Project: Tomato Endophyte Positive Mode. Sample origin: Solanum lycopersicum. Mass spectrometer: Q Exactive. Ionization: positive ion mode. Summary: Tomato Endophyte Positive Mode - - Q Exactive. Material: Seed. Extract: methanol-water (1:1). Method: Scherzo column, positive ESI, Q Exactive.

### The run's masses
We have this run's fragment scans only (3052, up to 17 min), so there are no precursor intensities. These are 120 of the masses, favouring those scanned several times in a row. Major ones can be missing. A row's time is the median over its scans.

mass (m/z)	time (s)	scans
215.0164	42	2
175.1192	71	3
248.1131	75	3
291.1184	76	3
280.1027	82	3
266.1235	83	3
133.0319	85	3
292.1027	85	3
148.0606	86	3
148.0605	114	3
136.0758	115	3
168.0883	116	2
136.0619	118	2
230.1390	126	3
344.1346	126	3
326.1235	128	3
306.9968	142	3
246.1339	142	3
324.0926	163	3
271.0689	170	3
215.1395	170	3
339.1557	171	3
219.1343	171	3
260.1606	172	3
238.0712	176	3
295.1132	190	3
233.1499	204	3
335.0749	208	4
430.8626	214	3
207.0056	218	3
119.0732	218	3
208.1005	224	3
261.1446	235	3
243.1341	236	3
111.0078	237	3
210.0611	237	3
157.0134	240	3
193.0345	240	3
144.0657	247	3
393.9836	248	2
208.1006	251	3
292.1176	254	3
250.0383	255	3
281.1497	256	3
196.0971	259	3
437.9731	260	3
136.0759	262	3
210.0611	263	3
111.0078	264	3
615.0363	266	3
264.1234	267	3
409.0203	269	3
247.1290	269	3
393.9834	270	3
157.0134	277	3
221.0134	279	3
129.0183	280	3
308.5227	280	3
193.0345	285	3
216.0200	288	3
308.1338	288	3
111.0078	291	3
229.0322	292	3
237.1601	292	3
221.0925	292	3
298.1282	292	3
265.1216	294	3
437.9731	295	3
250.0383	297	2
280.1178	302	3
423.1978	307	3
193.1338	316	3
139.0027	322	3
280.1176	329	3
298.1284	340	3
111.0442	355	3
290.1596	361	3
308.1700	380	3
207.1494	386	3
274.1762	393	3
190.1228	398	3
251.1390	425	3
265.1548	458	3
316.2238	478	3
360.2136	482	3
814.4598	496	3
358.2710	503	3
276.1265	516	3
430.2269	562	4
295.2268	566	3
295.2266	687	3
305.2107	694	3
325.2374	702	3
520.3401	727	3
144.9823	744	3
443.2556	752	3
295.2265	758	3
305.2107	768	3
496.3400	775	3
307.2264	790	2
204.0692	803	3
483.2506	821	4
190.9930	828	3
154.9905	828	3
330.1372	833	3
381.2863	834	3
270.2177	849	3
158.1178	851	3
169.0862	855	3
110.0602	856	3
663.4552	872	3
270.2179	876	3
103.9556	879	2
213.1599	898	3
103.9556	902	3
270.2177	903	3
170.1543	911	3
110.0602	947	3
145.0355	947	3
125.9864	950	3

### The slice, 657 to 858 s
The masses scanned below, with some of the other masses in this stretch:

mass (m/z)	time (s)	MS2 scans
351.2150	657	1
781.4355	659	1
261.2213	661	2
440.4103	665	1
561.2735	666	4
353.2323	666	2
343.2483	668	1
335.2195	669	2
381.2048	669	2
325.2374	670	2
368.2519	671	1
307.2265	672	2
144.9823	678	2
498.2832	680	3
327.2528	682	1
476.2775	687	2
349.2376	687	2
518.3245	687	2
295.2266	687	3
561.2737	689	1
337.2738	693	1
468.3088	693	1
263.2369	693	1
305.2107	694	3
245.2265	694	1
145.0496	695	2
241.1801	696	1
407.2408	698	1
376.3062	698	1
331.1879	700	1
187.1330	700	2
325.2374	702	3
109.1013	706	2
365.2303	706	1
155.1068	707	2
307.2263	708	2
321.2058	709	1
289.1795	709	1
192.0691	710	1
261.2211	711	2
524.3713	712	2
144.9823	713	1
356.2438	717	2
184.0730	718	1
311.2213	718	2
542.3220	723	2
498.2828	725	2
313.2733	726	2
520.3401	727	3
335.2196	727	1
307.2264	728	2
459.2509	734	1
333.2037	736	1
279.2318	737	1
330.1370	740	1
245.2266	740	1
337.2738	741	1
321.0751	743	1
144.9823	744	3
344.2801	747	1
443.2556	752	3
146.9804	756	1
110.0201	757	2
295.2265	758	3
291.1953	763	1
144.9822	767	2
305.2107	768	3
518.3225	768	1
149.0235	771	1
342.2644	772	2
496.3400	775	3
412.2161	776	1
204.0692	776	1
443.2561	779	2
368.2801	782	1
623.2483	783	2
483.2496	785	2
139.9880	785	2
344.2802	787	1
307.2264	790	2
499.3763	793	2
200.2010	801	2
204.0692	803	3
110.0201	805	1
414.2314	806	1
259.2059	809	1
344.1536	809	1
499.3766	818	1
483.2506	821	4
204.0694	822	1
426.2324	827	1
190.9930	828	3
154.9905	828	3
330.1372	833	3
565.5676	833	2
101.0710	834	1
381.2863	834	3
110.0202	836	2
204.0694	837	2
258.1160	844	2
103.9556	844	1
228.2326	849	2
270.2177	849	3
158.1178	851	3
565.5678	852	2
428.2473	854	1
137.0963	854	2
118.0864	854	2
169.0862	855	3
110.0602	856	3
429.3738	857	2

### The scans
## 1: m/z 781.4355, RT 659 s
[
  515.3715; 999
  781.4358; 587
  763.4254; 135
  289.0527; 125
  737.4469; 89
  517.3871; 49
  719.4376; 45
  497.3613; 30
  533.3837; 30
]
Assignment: Likely formula C39H66O14 ([M+Na]+, ion C39H66NaO14+). Estimated probability 0.98. Likely class: Prenol lipids.
Annotated peaks: 781.4358 = C39H66NaO14+ (precursor) | 763.4254 = C39H64NaO13+ (H2O lost) | 737.4469 = C38H66NaO12+ (CO2 lost) | 719.4376 = C38H64NaO11+ (CH2O3 lost) | 517.3871 = C30H54NaO5+ | 515.3715 = C30H52NaO5+ | 289.0527 = C9H14NaO9+

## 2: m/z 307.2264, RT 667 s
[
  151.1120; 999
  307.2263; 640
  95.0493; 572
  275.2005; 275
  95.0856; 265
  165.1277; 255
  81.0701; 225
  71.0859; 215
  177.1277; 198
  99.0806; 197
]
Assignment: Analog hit: FA 18:3;O2 | [M+H-H2O]+ | delta +14.0157 | +CH2. That gives C19H31O3+. The scaffold is a hypothesis.
Annotated peaks: 307.2263 = C19H31O3+ (precursor) | 275.2005 = C18H27O2+ (CH4O lost) | 177.1277 = C12H17O+ | 165.1277 = C11H17O+ | 151.1120 = C10H15O+ | 99.0806 = C6H11O+ | 95.0856 = C7H11+ | 95.0493 = C6H7O+ | 81.0701 = C6H9+ | 71.0859 = C5H11+

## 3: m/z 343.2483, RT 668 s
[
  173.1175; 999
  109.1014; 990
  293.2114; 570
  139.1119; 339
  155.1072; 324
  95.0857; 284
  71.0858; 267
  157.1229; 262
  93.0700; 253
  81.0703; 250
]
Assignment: Likely formula C19H34O5 ([M+H]+, ion C19H35O5+). Estimated probability 0.85.
Annotated peaks: 293.2114 = C18H29O3+ | 173.1175 = C9H17O3+ | 157.1229 = C9H17O2+ | 155.1072 = C9H15O2+ | 139.1119 = C9H15O+ | 109.1014 = C8H13+ | 95.0857 = C7H11+ | 93.0700 = C7H9+ | 81.0703 = C6H9+ | 71.0858 = C5H11+

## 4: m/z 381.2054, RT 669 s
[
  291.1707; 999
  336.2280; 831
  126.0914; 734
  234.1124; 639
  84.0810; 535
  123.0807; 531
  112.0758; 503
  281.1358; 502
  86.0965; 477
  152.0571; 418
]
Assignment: Comes out with scan 3, and the two masses fit one molecule, C19H34O5, as [M+H]+ there and [M+K]+ here. Without that clue: Low-mass fragments fit 126.0914 C7H12NO+, 123.0807 C8H11O+, 112.0758 C6H10NO+, 86.0965 C5H12N+, 84.0810 C5H10N+.

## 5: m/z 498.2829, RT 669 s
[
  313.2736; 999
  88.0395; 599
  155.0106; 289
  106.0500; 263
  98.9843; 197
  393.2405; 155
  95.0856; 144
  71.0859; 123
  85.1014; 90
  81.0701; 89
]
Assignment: A weak lead: LPS 16:0, C22H44NO9P, [M+H]+. Estimated probability 0.55.
Annotated peaks: 393.2405 = C19H38O6P+ | 313.2736 = C19H37O3+ | 155.0106 = C3H8O5P+ | 106.0500 = C3H8NO3+ | 98.9843 = H4O4P+ | 95.0856 = C7H11+ | 88.0395 = C3H6NO2+ | 85.1014 = C6H13+ | 81.0701 = C6H9+ | 71.0859 = C5H11+

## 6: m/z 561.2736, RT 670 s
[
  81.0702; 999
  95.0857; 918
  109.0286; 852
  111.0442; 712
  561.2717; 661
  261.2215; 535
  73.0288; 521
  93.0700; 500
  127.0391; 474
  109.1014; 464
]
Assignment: Ion formula probably C27H45O10S+. Estimated probability 0.76.
Annotated peaks: 561.2717 = C27H45O10S+ (precursor) | 261.2215 = C18H29O+ | 127.0391 = C6H7O3+ | 111.0442 = C6H7O2+ | 109.1014 = C8H13+ | 109.0286 = C6H5O2+ | 95.0857 = C7H11+ | 93.0700 = C7H9+ | 81.0702 = C6H9+ | 73.0288 = C3H5O2+

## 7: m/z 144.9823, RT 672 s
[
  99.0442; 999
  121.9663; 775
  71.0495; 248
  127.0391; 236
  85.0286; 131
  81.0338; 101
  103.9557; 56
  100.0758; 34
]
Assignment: Reads as inorganic or metal-containing ion. A better scan would help confirm this. Estimated probability 0.78.

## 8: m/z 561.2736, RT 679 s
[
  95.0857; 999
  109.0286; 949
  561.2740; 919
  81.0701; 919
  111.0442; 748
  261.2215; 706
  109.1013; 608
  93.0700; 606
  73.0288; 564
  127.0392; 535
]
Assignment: Ion formula probably C27H45O10S+. Estimated probability 0.76.
Annotated peaks: 561.2740 = C27H45O10S+ (precursor) | 261.2215 = C18H29O+ | 127.0392 = C6H7O3+ | 111.0442 = C6H7O2+ | 109.1013 = C8H13+ | 109.0286 = C6H5O2+ | 95.0857 = C7H11+ | 93.0700 = C7H9+ | 81.0701 = C6H9+ | 73.0288 = C3H5O2+

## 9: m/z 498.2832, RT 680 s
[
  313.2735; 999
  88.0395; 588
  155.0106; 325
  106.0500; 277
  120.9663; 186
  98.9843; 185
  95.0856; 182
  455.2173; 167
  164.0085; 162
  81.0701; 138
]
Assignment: A weak lead: LPS 16:0, C22H44NO9P, [M+H]+. Estimated probability 0.54.
Annotated peaks: 313.2735 = C19H37O3+ | 155.0106 = C3H8O5P+ | 106.0500 = C3H8NO3+ | 98.9843 = H4O4P+ | 95.0856 = C7H11+ | 88.0395 = C3H6NO2+ | 81.0701 = C6H9+

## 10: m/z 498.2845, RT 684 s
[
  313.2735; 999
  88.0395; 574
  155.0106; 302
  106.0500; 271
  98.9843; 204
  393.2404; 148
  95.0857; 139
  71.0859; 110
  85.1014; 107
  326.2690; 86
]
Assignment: A weak lead: LPS 16:0, C22H44NO9P, [M+H]+. Estimated probability 0.55.
Annotated peaks: 393.2404 = C19H38O6P+ | 326.2690 = C19H36NO3+ | 313.2735 = C19H37O3+ | 155.0106 = C3H8O5P+ | 106.0500 = C3H8NO3+ | 98.9843 = H4O4P+ | 95.0857 = C7H11+ | 88.0395 = C3H6NO2+ | 85.1014 = C6H13+ | 71.0859 = C5H11+

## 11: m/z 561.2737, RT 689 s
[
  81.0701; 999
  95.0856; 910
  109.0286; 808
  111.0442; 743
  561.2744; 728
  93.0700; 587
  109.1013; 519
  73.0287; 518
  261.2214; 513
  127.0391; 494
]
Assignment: Ion formula probably C27H45O10S+. Estimated probability 0.76.
Annotated peaks: 561.2744 = C27H45O10S+ (precursor) | 261.2214 = C18H29O+ | 127.0391 = C6H7O3+ | 111.0442 = C6H7O2+ | 109.1013 = C8H13+ | 109.0286 = C6H5O2+ | 95.0856 = C7H11+ | 93.0700 = C7H9+ | 81.0701 = C6H9+ | 73.0287 = C3H5O2+

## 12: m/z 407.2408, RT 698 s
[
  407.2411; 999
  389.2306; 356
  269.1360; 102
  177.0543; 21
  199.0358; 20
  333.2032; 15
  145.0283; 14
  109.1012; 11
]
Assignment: Likely formula C21H36O6 ([M+Na]+, ion C21H36NaO6+). Estimated probability 0.93.
Annotated peaks: 407.2411 = C21H36NaO6+ (precursor) | 389.2306 = C21H34NaO5+ (H2O lost) | 333.2032 = C18H30NaO4+ (C3H6O2 lost) | 269.1360 = C12H22NaO5+ | 177.0543 = C10H9O3+

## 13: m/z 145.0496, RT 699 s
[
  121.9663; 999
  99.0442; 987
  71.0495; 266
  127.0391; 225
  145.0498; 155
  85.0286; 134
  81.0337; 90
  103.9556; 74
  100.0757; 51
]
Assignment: The ion is C6H9O4+. Estimated probability 1.00.
Annotated peaks: 145.0498 = C6H9O4+ (precursor) | 127.0391 = C6H7O3+ (H2O lost) | 99.0442 = C5H7O2+ (CH2O2 lost) | 85.0286 = C4H5O2+ (C2H4O2 lost) | 81.0337 = C5H5O+ (CH2O2 + H2O lost) | 71.0495 = C4H7O+ (C2H2O3 lost)

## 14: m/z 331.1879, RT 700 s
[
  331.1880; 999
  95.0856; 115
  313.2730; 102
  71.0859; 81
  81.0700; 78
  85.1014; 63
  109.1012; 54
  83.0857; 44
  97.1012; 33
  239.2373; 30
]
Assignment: The ion is C18H28NaO4+. This ion alone may not settle the call. Estimated probability 0.92.
Annotated peaks: 331.1880 = C18H28NaO4+ (precursor) | 109.1012 = C8H13+ | 97.1012 = C7H13+ | 95.0856 = C7H11+ | 85.1014 = C6H13+ | 83.0857 = C6H11+ | 81.0700 = C6H9+ | 71.0859 = C5H11+

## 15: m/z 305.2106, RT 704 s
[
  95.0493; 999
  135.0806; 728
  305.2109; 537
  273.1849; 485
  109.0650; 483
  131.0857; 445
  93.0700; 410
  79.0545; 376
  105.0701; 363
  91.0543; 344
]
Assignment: The ion is C19H29O3+. Estimated probability 0.99.
Annotated peaks: 305.2109 = C19H29O3+ (precursor) | 273.1849 = C18H25O2+ (CH4O lost) | 135.0806 = C9H11O+ | 131.0857 = C10H11+ | 109.0650 = C7H9O+ | 105.0701 = C8H9+ | 95.0493 = C6H7O+ | 93.0700 = C7H9+ | 91.0543 = C7H7+ | 79.0545 = C6H7+

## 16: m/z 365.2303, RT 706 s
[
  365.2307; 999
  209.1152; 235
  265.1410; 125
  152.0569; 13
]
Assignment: The ion is C19H34NaO5+. Estimated probability 0.90.
Annotated peaks: 365.2307 = C19H34NaO5+ (precursor) | 265.1410 = C13H22NaO4+ | 209.1152 = C10H18NaO3+

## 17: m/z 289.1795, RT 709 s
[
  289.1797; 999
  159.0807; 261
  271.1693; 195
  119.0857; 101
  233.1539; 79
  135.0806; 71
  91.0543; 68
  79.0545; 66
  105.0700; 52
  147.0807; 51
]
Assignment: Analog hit: a known compound | CCCCC=CC=CC1=C(C=CCCCCC(=O)O)CCC1=O | [M+H]+ | delta -28.0313 | -C2H4. Formula C18H24O3, [M+H]+. The link is tentative.
Annotated peaks: 289.1797 = C18H25O3+ (precursor) | 271.1693 = C18H23O2+ (H2O lost) | 159.0807 = C11H11O+ | 147.0807 = C10H11O+ | 135.0806 = C9H11O+ | 119.0857 = C9H11+ | 105.0700 = C8H9+ | 91.0543 = C7H7+ | 79.0545 = C6H7+

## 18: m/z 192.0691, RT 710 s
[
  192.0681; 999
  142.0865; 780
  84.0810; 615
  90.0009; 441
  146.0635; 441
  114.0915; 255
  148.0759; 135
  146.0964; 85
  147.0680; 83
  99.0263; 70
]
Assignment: Likely formula C7H13NO3S ([M+H]+, ion C7H14NO3S+). Estimated probability 0.77.
Annotated peaks: 192.0681 = C7H14NO3S+ (precursor) | 146.0635 = C6H12NOS+ (CH2O2 lost) | 142.0865 = C7H12NO2+ (H2OS lost) | 114.0915 = C6H12NO+ (CH2O2S lost) | 99.0263 = C5H7S+ (C2H7NO3 lost) | 90.0009 = C2H4NOS+ | 84.0810 = C5H10N+

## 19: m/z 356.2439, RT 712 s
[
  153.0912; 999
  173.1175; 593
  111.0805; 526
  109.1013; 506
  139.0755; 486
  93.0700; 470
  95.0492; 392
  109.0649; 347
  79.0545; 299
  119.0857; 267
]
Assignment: Likely formula C19H30O5 ([M+NH4]+, ion C19H34NO5+). Estimated probability 0.99.
Annotated peaks: 173.1175 = C9H17O3+ | 153.0912 = C9H13O2+ | 139.0755 = C8H11O2+ | 119.0857 = C9H11+ | 111.0805 = C7H11O+ | 109.1013 = C8H13+ | 109.0649 = C7H9O+ | 95.0492 = C6H7O+ | 93.0700 = C7H9+ | 79.0545 = C6H7+

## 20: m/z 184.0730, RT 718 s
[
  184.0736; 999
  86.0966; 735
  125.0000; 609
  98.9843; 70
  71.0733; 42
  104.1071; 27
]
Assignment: The ion is C5H15NO4P+. Possibly formed in the source. Estimated probability 1.00.
Annotated peaks: 184.0736 = C5H15NO4P+ (precursor) | 125.0000 = C2H6O4P+ (C3H9N lost) | 98.9843 = H4O4P+ (C5H11N lost) | 86.0966 = C5H12N+ (H3PO4 lost)

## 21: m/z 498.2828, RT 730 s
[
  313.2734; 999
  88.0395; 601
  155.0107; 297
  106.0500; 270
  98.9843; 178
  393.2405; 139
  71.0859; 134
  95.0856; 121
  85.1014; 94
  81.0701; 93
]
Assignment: A weak lead: LPS 16:0, C22H44NO9P, [M+H]+. Estimated probability 0.55.
Annotated peaks: 393.2405 = C19H38O6P+ | 313.2734 = C19H37O3+ | 155.0107 = C3H8O5P+ | 106.0500 = C3H8NO3+ | 98.9843 = H4O4P+ | 95.0856 = C7H11+ | 88.0395 = C3H6NO2+ | 85.1014 = C6H13+ | 81.0701 = C6H9+ | 71.0859 = C5H11+

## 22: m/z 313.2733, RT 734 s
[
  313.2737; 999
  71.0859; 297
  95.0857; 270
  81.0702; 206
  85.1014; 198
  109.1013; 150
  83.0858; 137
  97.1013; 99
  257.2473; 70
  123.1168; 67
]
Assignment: The ion is C19H37O3+. Estimated probability 1.00. Likely class: Glycerolipids.
Annotated peaks: 313.2737 = C19H37O3+ (precursor) | 257.2473 = C16H33O2+ (C3H4O lost) | 123.1168 = C9H15+ | 109.1013 = C8H13+ | 97.1013 = C7H13+ | 95.0857 = C7H11+ | 85.1014 = C6H13+ | 83.0858 = C6H11+ | 81.0702 = C6H9+ | 71.0859 = C5H11+

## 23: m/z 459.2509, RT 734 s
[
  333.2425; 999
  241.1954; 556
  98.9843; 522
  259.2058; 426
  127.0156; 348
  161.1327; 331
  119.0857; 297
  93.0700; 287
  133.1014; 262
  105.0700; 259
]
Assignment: Likely formula C23H39O7P ([M+H]+, ion C23H40O7P+). Estimated probability 0.93. Likely class: Glycerophospholipids.
Annotated peaks: 333.2425 = C21H33O3+ | 259.2058 = C18H27O+ | 241.1954 = C18H25+ | 161.1327 = C12H17+ | 133.1014 = C10H13+ | 127.0156 = C2H8O4P+ | 119.0857 = C9H11+ | 105.0700 = C8H9+ | 98.9843 = H4O4P+ | 93.0700 = C7H9+
Ranked candidates for C23H39O7P [M+H]+: CCC=CCC=CCC=CCC=CCCCCC(=O)OCC(O)COP(=O)(O)OCC (in silico), p=0.15 | CCC=CCC=CCC=CCC=CCCCCC(=O)OC(CO)COP(=O)(O)OCC (in silico), p=0.03 | not listed, p=0.82

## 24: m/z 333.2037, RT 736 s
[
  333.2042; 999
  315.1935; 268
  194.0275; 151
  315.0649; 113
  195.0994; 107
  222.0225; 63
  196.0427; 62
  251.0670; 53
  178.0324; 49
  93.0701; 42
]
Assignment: Likely formula C18H30O4 ([M+Na]+, ion C18H30NaO4+). Estimated probability 0.94.
Annotated peaks: 333.2042 = C18H30NaO4+ (precursor) | 315.1935 = C18H28NaO3+ (H2O lost) | 195.0994 = C9H16NaO3+ | 93.0701 = C7H9+

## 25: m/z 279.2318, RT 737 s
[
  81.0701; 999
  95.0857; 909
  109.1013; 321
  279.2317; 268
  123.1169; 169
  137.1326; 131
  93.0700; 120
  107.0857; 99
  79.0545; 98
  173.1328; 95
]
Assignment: C18H30O2, seen as [M+H]+: FA 18:3.
Annotated peaks: 279.2317 = C18H31O2+ (precursor) | 137.1326 = C10H17+ | 123.1169 = C9H15+ | 109.1013 = C8H13+ | 107.0857 = C8H11+ | 95.0857 = C7H11+ | 93.0700 = C7H9+ | 81.0701 = C6H9+ | 79.0545 = C6H7+

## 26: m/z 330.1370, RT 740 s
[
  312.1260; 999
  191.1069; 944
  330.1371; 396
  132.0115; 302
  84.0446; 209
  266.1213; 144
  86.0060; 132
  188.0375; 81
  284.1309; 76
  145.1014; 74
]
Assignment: The ion is C15H24NO5S+. Estimated probability 0.99. Likely class: Carboxylic acids and derivatives.
Annotated peaks: 330.1371 = C15H24NO5S+ (precursor) | 312.1260 = C15H22NO4S+ (H2O lost) | 284.1309 = C14H22NO3S+ (CH2O2 lost) | 266.1213 = C14H20NO2S+ (CH2O2 + H2O lost) | 191.1069 = C12H15O2+ | 188.0375 = C7H10NO3S+ | 145.1014 = C11H13+ | 132.0115 = C4H6NO2S+ | 86.0060 = C3H4NS+ | 84.0446 = C4H6NO+

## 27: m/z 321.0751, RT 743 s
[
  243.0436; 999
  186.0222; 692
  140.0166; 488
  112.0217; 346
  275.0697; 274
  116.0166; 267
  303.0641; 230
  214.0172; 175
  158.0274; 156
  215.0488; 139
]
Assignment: Likely formula C11H16N2O7S ([M+H]+, ion C11H17N2O7S+). Estimated probability 0.96. Likely class: Carboxylic acids and derivatives.
Annotated peaks: 303.0641 = C11H15N2O6S+ (H2O lost) | 275.0697 = C10H15N2O5S+ (CH2O2 lost) | 243.0436 = C9H11N2O4S+ (C2H6O3 lost) | 215.0488 = C8H11N2O3S+ | 214.0172 = C8H8NO4S+ | 186.0222 = C7H8NO3S+ | 158.0274 = C6H8NO2S+ | 140.0166 = C6H6NOS+ | 116.0166 = C4H6NOS+ | 112.0217 = C5H6NS+

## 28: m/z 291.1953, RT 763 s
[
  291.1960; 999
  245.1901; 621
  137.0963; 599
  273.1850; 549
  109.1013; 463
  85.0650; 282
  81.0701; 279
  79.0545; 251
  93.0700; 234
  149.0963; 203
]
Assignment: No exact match. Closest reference: FA 18:4;O ([M+H-H2O]+ 275.2006), shifted by +15.9949 (+O). Ion formula C18H27O3+. The link is tentative.
Annotated peaks: 291.1960 = C18H27O3+ (precursor) | 273.1850 = C18H25O2+ (H2O lost) | 245.1901 = C17H25O+ (CH2O2 lost) | 149.0963 = C10H13O+ | 137.0963 = C9H13O+ | 109.1013 = C8H13+ | 93.0700 = C7H9+ | 85.0650 = C5H9O+ | 81.0701 = C6H9+ | 79.0545 = C6H7+

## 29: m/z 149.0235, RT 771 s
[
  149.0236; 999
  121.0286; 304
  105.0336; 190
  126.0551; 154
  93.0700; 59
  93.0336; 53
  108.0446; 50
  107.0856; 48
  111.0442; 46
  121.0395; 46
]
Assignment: The ion is C8H5O3+. Possibly formed in the source. Estimated probability 1.00.
Annotated peaks: 149.0236 = C8H5O3+ (precursor) | 121.0286 = C7H5O2+ (CO lost) | 105.0336 = C7H5O+ (CO2 lost) | 93.0336 = C6H5O+ (C2O2 lost)

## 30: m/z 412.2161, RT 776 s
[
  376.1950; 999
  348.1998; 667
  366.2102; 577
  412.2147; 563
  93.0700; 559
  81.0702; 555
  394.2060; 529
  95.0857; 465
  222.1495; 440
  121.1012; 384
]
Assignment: The ion is C21H34NO5S+. Estimated probability 0.94.
Annotated peaks: 412.2147 = C21H34NO5S+ (precursor) | 394.2060 = C21H32NO4S+ (H2O lost) | 376.1950 = C21H30NO3S+ (2 H2O lost) | 366.2102 = C20H32NO3S+ (CH2O2 lost) | 348.1998 = C20H30NO2S+ (CH2O2 + H2O lost) | 222.1495 = C13H20NO2+ | 121.1012 = C9H13+ | 95.0857 = C7H11+ | 93.0700 = C7H9+ | 81.0702 = C6H9+

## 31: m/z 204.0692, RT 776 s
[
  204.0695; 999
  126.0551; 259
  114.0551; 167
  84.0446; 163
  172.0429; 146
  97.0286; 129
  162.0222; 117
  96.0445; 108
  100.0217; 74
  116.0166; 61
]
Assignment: The ion is C8H14NO3S+. Estimated probability 0.95.
Annotated peaks: 204.0695 = C8H14NO3S+ (precursor) | 172.0429 = C7H10NO2S+ (CH4O lost) | 162.0222 = C5H8NO3S+ (C3H6 lost) | 126.0551 = C6H8NO2+ (C2H6OS lost) | 116.0166 = C4H6NOS+ (C4H8O2 lost) | 114.0551 = C5H8NO2+ (C3H6OS lost) | 100.0217 = C4H6NS+ | 97.0286 = C5H5O2+ | 96.0445 = C5H6NO+ | 84.0446 = C4H6NO+

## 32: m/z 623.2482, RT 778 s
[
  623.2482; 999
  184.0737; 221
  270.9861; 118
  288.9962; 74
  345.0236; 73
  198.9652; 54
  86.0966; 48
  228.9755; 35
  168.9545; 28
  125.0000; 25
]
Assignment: Low-mass fragments fit 86.0966 C5H12N+.

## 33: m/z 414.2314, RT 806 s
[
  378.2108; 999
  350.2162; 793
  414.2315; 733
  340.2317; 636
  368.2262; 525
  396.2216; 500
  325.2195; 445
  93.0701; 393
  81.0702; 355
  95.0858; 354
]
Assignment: The ion is C21H36NO5S+. Estimated probability 0.98.
Annotated peaks: 414.2315 = C21H36NO5S+ (precursor) | 396.2216 = C21H34NO4S+ (H2O lost) | 378.2108 = C21H32NO3S+ (2 H2O lost) | 368.2262 = C20H34NO3S+ (CH2O2 lost) | 350.2162 = C20H32NO2S+ (CH2O2 + H2O lost) | 340.2317 = C19H34NO2S+ (C2H2O3 lost) | 325.2195 = C19H33O2S+ (C2H3NO3 lost) | 95.0858 = C7H11+ | 93.0701 = C7H9+ | 81.0702 = C6H9+

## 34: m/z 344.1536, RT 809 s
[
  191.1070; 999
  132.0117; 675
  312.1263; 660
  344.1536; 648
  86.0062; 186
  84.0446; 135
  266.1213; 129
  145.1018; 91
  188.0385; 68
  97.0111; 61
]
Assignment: Ion formula probably C16H26NO5S+. Estimated probability 0.69.
Annotated peaks: 344.1536 = C16H26NO5S+ (precursor) | 312.1263 = C15H22NO4S+ (CH4O lost) | 266.1213 = C14H20NO2S+ (C2H6O3 lost) | 191.1070 = C12H15O2+ | 188.0385 = C7H10NO3S+ | 145.1018 = C11H13+ | 132.0117 = C4H6NO2S+ | 97.0111 = C5H5S+ | 86.0062 = C3H4NS+ | 84.0446 = C4H6NO+

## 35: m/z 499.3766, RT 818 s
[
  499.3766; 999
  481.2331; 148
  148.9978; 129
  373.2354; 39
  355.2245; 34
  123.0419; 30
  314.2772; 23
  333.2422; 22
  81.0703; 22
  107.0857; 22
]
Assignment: Ion formula probably C30H52NaO4+.

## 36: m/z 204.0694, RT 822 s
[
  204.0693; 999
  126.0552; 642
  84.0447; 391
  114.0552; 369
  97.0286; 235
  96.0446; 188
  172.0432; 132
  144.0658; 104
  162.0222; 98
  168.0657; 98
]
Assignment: The ion is C8H14NO3S+. Estimated probability 0.95.
Annotated peaks: 204.0693 = C8H14NO3S+ (precursor) | 172.0432 = C7H10NO2S+ (CH4O lost) | 168.0657 = C8H10NO3+ | 162.0222 = C5H8NO3S+ (C3H6 lost) | 144.0658 = C6H10NO3+ (C2H4S lost) | 126.0552 = C6H8NO2+ (C2H6OS lost) | 114.0552 = C5H8NO2+ (C3H6OS lost) | 97.0286 = C5H5O2+ | 96.0446 = C5H6NO+ | 84.0447 = C4H6NO+

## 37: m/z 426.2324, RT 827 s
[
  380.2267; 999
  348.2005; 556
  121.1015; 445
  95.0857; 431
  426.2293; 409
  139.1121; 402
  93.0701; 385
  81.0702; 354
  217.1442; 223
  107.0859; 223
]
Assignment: Candidate ion formulas, none certain: C22H36NO5S+, score 0.62. Top candidate: [M+H]+ of C22H35NO5S. Assuming C22H36NO5S+: peaks explained: 380.2267 C21H34NO3S+, 348.2005 C20H30NO2S+, 217.1442 C11H21O4+, 139.1121 C9H15O+, 121.1015 C9H13+, 107.0859 C8H11+, 95.0857 C7H11+, 93.0701 C7H9+, 81.0702 C6H9+. Losses from the precursor: CH2O2 to 380.2267.

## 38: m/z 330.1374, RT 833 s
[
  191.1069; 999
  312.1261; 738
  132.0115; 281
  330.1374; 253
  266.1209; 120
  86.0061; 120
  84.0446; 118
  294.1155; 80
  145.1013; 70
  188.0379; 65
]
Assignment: The ion is C15H24NO5S+. Estimated probability 0.99. Likely class: Carboxylic acids and derivatives.
Annotated peaks: 330.1374 = C15H24NO5S+ (precursor) | 312.1261 = C15H22NO4S+ (H2O lost) | 294.1155 = C15H20NO3S+ (2 H2O lost) | 266.1209 = C14H20NO2S+ (CH2O2 + H2O lost) | 191.1069 = C12H15O2+ | 188.0379 = C7H10NO3S+ | 145.1013 = C11H13+ | 132.0115 = C4H6NO2S+ | 86.0061 = C3H4NS+ | 84.0446 = C4H6NO+

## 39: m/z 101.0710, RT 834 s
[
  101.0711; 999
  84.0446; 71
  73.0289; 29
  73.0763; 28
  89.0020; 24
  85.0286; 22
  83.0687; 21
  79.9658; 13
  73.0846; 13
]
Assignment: The ion is C4H9N2O+.

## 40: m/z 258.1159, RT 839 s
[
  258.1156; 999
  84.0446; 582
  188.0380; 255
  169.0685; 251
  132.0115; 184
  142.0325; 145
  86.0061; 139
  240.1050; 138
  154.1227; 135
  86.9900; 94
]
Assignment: The ion is C12H20NO3S+. Estimated probability 0.91. Likely class: Carboxylic acids and derivatives.
Annotated peaks: 258.1156 = C12H20NO3S+ (precursor) | 240.1050 = C12H18NO2S+ (H2O lost) | 188.0380 = C7H10NO3S+ (C5H10 lost) | 169.0685 = C9H13OS+ (C3H7NO2 lost) | 154.1227 = C9H16NO+ | 142.0325 = C6H8NOS+ | 132.0115 = C4H6NO2S+ | 86.9900 = C3H3OS+ | 86.0061 = C3H4NS+ | 84.0446 = C4H6NO+

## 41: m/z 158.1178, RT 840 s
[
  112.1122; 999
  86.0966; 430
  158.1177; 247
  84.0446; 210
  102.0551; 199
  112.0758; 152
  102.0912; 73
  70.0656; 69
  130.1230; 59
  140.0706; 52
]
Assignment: Likely formula C8H15NO2 ([M+H]+, ion C8H16NO2+). Estimated probability 0.84.
Annotated peaks: 158.1177 = C8H16NO2+ (precursor) | 130.1230 = C7H16NO+ (CO lost) | 112.1122 = C7H14N+ (CH2O2 lost) | 112.0758 = C6H10NO+ (C2H6O lost) | 102.0912 = C5H12NO+ (C3H4O lost) | 102.0551 = C4H8NO2+ (C4H8 lost) | 86.0966 = C5H12N+ (C3H4O2 lost) | 84.0446 = C4H6NO+ (C4H10O lost) | 70.0656 = C4H8N+ (C4H8O2 lost)
Ranked candidates for C8H15NO2 [M+H]+: 2-(ethenylamino)-4-methylpentanoic acid, C=CNC(CC(C)C)C(=O)O, p=0.12 | 2-methyl-4-(2-methylpropyl)-1,3-oxazolidin-5-one, CC(C)CC1NC(C)OC1=O, p=0.04 | not listed, p=0.84

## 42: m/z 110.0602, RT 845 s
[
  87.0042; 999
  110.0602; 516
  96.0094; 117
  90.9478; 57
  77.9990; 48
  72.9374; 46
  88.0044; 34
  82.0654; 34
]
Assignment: Ion formula probably C6H8NO+. Some main peaks are unassigned, so the spectrum may be mixed.

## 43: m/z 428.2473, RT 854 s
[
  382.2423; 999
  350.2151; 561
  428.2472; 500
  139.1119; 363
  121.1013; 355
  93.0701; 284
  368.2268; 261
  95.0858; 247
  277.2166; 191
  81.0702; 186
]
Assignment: Ion formula probably C22H38NO5S+. Estimated probability 0.60.
Annotated peaks: 428.2472 = C22H38NO5S+ (precursor) | 382.2423 = C21H36NO3S+ (CH2O2 lost) | 368.2268 = C20H34NO3S+ (C2H4O2 lost) | 350.2151 = C20H32NO2S+ (C2H6O3 lost) | 277.2166 = C18H29O2+ | 139.1119 = C9H15O+ | 121.1013 = C9H13+ | 95.0858 = C7H11+ | 93.0701 = C7H9+ | 81.0702 = C6H9+

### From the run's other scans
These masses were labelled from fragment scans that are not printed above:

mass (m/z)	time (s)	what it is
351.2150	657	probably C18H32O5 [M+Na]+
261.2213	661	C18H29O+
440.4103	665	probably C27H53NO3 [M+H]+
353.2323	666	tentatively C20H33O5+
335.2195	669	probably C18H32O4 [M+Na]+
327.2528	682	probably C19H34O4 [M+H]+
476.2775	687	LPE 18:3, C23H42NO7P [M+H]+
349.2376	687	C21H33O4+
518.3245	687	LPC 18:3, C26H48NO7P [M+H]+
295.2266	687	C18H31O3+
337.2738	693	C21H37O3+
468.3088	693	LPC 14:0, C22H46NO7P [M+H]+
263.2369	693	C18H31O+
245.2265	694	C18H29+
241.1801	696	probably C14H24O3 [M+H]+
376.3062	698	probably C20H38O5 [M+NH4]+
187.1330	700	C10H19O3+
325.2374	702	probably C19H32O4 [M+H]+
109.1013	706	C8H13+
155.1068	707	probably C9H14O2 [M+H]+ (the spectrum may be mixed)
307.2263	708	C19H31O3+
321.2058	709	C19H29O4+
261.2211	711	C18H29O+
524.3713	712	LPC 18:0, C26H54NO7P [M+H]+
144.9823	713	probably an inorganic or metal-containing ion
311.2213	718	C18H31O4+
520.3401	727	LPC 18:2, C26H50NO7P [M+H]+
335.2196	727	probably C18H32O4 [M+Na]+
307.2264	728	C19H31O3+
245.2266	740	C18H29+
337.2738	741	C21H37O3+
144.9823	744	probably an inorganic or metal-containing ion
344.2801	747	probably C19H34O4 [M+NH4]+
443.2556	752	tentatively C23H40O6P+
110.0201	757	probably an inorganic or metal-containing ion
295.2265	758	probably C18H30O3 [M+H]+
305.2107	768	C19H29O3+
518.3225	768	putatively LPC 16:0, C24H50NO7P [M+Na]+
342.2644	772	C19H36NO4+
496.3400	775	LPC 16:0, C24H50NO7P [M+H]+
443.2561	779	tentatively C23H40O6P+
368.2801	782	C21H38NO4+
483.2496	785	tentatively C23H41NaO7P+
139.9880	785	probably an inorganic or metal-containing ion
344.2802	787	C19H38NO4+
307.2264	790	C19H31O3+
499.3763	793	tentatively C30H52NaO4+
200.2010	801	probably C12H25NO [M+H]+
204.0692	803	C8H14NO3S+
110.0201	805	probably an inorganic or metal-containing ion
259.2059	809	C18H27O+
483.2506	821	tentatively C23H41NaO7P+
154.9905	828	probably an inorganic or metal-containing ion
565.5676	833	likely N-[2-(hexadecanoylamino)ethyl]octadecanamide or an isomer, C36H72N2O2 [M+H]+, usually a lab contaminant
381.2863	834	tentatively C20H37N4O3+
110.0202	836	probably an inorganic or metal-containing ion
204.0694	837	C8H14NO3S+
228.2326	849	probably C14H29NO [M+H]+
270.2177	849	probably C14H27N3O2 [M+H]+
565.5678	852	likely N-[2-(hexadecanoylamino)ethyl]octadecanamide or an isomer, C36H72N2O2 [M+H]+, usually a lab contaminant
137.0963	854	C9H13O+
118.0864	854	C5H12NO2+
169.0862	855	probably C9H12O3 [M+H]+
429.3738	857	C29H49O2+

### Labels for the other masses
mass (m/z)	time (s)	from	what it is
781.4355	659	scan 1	probably C39H66O14 [M+Na]+
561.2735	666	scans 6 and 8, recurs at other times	tentatively C27H45O10S+ (perhaps background, or a peak's tail)
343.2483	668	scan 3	probably C19H34O5 [M+H]+
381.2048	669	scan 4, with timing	probably [M+K]+ of the molecule that gives 343.2483 (C19H34O5)
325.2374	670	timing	probably [M+H-H2O]+ of the molecule that gives 343.2483 (C19H34O5)
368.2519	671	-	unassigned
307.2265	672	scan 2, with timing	probably [M+H-2H2O]+ of the molecule that gives 343.2483 (C19H34O5)
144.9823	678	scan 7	probably an inorganic or metal-containing ion
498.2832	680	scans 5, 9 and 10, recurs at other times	tentatively LPS 16:0, C22H44NO9P [M+H]+ (perhaps background, or a peak's tail)
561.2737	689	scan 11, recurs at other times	tentatively C27H45O10S+ (perhaps background, or a peak's tail)
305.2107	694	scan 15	C19H29O3+
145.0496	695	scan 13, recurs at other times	C6H9O4+ (perhaps background, or a peak's tail)
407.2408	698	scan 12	probably C21H36O6 [M+Na]+
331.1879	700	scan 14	probably C18H28NaO4+
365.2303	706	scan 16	C19H34NaO5+
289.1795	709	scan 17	probably C18H24O3 [M+H]+
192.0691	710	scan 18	probably C7H13NO3S [M+H]+
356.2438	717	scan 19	probably C19H30O5 [M+NH4]+
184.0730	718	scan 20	C5H15NO4P+
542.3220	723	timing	probably [M+Na]+ of the molecule that gives 520.3401 (LPC 18:2)
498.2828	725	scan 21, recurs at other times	tentatively LPS 16:0, C22H44NO9P [M+H]+ (perhaps background, or a peak's tail)
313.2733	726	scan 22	C19H37O3+
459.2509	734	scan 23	probably C23H39O7P [M+H]+
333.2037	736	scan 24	probably C18H30O4 [M+Na]+
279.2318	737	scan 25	putatively FA 18:3, C18H30O2 [M+H]+
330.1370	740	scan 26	C15H24NO5S+
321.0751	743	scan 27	probably C11H16N2O7S [M+H]+
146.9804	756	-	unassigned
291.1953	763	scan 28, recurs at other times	C18H27O3+ (perhaps background, or a peak's tail)
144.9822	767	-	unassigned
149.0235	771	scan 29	C8H5O3+
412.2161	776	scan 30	C21H34NO5S+
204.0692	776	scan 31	C8H14NO3S+
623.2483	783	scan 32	unassigned
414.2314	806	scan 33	C21H36NO5S+
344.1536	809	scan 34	tentatively C16H26NO5S+
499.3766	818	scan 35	tentatively C30H52NaO4+
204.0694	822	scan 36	C8H14NO3S+
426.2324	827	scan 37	unassigned
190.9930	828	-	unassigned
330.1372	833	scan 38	C15H24NO5S+
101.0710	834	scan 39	probably C4H9N2O+
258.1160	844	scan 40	C12H20NO3S+
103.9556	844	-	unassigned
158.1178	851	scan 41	probably C8H15NO2 [M+H]+
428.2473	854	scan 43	tentatively C22H38NO5S+
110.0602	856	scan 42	tentatively C6H8NO+ (the spectrum may be mixed)

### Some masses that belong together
- At 668 s, 4 masses probably come from one molecule, C19H34O5: 343.2483 [M+H]+, 381.2048 [M+K]+, 325.2374 [M+H-H2O]+ and 307.2265 [M+H-2H2O]+.
- At 727 s, 2 masses probably come from one molecule, LPC 18:2 (C26H50NO7P): 520.3401 [M+H]+ and 542.3220 [M+Na]+.